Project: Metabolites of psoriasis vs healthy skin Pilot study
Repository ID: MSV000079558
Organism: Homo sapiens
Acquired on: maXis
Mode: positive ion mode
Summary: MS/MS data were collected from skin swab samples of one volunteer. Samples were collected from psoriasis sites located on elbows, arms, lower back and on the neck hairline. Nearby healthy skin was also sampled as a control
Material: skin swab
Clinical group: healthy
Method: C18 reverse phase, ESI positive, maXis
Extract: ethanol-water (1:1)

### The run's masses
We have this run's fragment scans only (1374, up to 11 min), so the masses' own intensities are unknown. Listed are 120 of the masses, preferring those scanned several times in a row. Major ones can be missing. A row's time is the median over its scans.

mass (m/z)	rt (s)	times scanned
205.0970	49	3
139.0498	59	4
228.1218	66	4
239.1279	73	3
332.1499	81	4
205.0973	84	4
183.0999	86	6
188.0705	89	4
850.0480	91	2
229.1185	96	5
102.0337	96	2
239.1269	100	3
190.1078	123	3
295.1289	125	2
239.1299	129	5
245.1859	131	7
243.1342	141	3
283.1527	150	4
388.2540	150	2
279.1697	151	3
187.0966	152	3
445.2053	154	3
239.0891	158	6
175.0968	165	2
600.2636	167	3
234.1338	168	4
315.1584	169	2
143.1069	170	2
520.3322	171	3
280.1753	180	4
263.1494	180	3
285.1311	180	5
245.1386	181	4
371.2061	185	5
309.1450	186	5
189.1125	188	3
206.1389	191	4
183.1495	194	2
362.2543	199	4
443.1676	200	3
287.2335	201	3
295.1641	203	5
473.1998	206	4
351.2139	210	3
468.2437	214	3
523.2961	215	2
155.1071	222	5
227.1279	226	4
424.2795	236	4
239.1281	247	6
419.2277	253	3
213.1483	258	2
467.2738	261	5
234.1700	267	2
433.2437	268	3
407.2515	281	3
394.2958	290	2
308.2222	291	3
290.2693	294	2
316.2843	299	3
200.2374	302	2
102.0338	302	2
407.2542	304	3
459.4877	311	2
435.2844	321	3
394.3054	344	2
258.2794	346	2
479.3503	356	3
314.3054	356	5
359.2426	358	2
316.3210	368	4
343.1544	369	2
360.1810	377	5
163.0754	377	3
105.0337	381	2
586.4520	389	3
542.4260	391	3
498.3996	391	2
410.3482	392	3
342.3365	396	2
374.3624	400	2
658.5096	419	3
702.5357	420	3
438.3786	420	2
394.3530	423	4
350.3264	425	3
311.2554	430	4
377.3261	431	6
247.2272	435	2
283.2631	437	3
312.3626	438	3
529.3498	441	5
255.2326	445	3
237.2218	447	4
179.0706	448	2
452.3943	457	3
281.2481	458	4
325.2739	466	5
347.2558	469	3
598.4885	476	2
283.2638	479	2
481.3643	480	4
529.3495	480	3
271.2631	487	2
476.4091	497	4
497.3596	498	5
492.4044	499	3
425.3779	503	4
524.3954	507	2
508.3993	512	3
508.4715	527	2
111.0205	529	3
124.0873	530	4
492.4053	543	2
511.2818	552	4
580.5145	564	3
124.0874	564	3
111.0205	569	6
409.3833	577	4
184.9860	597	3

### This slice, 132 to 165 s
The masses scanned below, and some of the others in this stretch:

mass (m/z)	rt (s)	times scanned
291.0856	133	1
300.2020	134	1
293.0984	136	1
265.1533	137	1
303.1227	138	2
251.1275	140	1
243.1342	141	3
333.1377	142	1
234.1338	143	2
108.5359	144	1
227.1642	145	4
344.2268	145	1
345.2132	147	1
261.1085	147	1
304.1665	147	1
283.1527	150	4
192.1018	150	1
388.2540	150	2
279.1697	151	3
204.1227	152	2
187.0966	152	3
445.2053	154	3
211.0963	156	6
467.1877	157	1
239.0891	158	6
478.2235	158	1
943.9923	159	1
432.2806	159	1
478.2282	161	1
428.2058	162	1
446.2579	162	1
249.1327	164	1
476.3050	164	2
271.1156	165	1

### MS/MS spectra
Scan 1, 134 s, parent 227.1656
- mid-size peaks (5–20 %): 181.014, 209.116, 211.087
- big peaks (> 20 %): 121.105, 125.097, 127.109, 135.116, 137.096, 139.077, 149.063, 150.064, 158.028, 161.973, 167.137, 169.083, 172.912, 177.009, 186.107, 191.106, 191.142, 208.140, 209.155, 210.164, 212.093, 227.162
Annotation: Best ion formula, uncertain: C13H23O3+. This scan alone may not settle the call. Some main peaks are unassigned, so the spectrum may be mixed.

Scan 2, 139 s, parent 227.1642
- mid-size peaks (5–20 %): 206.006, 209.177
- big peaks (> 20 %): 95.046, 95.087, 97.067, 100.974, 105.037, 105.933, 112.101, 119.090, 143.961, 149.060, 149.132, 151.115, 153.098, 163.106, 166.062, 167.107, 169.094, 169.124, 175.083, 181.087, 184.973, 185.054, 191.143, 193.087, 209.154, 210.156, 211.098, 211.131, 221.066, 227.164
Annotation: Best ion formula, uncertain: C13H23O3+. Some main peaks are unassigned, so the spectrum may be mixed.

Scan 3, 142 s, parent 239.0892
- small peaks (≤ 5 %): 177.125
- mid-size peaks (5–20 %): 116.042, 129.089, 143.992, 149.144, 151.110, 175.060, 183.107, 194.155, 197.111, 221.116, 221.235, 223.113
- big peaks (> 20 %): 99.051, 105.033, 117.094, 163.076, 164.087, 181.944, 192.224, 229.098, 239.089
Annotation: Best ion formula, uncertain: C10H16NaO5+. Another ion of the same compound would help confirm this.

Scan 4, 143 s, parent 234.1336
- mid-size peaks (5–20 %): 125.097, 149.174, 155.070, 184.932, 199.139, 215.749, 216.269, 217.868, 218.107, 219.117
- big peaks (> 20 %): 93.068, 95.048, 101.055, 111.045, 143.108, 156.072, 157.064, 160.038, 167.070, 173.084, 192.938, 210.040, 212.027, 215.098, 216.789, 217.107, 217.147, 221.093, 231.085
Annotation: [M+NH4]+ of C10H16O5; a weak lead is Lactone G (AA-DEG), O=C1CCCCC(=O)OCCOCCO1 or something close to it.

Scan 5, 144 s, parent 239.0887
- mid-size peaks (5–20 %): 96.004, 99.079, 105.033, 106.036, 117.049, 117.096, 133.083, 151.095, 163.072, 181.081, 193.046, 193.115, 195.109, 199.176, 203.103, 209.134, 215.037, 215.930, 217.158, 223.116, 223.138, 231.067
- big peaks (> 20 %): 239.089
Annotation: Best ion formula, uncertain: C10H16NaO5+. Another ion of the same compound would help confirm this. Some main peaks are unassigned, so the spectrum may be mixed.

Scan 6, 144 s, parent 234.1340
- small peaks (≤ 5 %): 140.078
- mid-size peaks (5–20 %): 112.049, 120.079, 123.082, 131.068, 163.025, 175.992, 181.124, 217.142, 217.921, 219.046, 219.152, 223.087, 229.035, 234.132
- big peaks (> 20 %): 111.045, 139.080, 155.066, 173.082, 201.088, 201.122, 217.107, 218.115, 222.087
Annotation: The ion is C10H20NO5+.

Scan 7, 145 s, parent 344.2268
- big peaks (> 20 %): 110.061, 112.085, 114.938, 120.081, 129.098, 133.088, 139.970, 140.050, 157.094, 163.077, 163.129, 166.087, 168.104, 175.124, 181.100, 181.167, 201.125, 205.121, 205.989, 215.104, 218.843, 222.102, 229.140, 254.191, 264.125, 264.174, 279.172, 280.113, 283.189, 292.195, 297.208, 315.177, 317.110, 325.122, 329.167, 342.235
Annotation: By mass alone: 120.081 C8H10N+, 110.061 C6H8NO+. Often a marker: 120.081 (phenylalanine immonium); isomers are possible.

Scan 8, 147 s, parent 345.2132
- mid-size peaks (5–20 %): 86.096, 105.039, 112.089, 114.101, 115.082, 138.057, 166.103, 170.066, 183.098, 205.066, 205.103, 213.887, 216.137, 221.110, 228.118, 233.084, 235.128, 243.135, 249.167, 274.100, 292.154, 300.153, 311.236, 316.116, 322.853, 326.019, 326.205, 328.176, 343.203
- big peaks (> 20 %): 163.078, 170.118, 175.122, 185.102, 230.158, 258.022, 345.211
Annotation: By mass alone: 170.118 C9H16NO2+, 86.096 C5H12N+. Often a marker: 86.096 (leucine or isoleucine immonium); isomers are possible.

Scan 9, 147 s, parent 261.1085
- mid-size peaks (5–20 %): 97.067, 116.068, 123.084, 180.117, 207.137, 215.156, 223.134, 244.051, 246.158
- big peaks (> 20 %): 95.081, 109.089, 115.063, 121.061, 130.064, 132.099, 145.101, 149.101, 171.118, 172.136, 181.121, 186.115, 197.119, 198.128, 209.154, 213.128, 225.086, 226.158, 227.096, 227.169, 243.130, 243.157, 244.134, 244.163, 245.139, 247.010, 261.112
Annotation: Mass differences fit 2 H2O to 225.086. By mass alone: 145.101 C11H13+.

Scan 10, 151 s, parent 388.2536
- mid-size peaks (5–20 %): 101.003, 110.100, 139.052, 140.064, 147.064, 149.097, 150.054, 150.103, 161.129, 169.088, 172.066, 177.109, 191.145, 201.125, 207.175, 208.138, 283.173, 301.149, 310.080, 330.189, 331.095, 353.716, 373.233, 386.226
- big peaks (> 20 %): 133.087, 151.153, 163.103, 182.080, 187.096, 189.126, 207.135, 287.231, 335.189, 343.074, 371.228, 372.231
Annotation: By mass alone: 161.129 C7H17N2O2+, 150.103 C8H12N3+.

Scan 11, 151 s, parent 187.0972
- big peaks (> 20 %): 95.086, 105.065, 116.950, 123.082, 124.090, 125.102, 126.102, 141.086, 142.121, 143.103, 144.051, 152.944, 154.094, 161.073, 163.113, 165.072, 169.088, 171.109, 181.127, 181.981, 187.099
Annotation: Unknown.

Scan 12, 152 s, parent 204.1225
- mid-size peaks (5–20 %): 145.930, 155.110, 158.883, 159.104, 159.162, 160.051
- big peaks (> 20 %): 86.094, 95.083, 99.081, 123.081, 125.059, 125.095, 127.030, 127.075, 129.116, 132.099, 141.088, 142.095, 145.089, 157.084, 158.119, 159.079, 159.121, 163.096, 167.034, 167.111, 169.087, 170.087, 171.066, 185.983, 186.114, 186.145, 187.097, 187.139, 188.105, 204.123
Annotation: The ion is C9H18NO4+. This scan alone may not settle the call.

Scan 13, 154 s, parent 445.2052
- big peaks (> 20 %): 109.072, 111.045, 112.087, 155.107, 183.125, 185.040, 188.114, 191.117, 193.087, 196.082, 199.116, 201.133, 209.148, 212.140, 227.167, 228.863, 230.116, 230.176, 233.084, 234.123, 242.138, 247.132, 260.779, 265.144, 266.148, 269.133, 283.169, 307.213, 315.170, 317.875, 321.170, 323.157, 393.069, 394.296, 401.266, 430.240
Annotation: Best ion formula, uncertain: C21H33O10+. This scan alone may not settle the call. Some main peaks are unassigned, so the spectrum may be mixed.

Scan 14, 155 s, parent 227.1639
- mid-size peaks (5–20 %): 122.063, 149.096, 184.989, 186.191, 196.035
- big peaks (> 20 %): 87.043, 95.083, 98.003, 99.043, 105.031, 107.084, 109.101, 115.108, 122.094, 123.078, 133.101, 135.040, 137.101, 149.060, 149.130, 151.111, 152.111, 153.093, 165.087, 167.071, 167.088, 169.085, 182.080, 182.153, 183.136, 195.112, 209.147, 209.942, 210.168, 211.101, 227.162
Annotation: Best ion formula, uncertain: C13H23O3+. This scan alone may not settle the call. Some main peaks are unassigned, so the spectrum may be mixed.

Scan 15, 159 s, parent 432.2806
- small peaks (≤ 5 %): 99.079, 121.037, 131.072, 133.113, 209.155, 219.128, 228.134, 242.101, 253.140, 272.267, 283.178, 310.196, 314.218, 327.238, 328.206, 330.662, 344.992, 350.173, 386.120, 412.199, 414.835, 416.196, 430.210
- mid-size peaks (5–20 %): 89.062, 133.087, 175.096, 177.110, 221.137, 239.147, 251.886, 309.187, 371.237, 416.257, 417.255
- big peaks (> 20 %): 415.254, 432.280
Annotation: Mass differences fit NH3 to 415.254. By mass alone: 133.087 C6H13O3+.

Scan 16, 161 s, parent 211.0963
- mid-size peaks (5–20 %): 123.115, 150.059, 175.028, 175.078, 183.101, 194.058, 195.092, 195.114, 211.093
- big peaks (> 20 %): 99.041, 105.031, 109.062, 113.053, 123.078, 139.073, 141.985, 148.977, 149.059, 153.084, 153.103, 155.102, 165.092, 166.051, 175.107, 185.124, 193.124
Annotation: Best ion formula, uncertain: C11H15O4+. Some main peaks are unassigned, so the spectrum may be mixed.

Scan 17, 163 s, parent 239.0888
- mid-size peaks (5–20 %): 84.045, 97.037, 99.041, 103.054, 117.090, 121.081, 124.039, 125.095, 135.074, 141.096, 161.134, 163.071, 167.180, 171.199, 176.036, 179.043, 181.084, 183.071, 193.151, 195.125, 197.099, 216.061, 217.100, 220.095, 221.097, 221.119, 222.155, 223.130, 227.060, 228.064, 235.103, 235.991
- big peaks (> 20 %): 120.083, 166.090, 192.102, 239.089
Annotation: By mass alone: 103.054 C8H7+, 84.045 C4H6NO+.

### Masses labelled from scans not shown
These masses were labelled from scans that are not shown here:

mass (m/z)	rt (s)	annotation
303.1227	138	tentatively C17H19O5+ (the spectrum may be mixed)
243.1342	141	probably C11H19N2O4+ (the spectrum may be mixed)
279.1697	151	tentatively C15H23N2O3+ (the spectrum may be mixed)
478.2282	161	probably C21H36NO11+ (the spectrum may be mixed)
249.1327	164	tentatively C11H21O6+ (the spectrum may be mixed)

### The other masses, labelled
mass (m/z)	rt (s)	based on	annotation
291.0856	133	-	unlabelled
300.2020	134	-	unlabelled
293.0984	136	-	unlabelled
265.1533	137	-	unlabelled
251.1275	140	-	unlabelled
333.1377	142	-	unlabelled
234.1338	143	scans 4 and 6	tentatively Lactone G (AA-DEG) or an isomer, C10H16O5 [M+NH4]+, usually a lab contaminant
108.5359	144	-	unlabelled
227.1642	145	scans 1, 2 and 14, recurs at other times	tentatively C13H23O3+ (the spectrum may be mixed) (perhaps background, or a peak's tail)
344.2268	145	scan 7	unlabelled
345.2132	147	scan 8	unlabelled
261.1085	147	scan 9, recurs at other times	unlabelled (perhaps background, or a peak's tail)
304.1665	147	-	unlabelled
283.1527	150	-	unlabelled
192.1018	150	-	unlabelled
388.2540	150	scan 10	unlabelled
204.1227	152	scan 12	probably C9H18NO4+
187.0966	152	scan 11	unlabelled
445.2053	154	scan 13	tentatively C21H33O10+ (the spectrum may be mixed)
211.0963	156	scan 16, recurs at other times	tentatively C11H15O4+ (the spectrum may be mixed) (perhaps background, or a peak's tail)
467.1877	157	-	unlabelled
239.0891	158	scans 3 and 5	tentatively C10H16NaO5+
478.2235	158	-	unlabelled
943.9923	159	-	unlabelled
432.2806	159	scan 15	unlabelled
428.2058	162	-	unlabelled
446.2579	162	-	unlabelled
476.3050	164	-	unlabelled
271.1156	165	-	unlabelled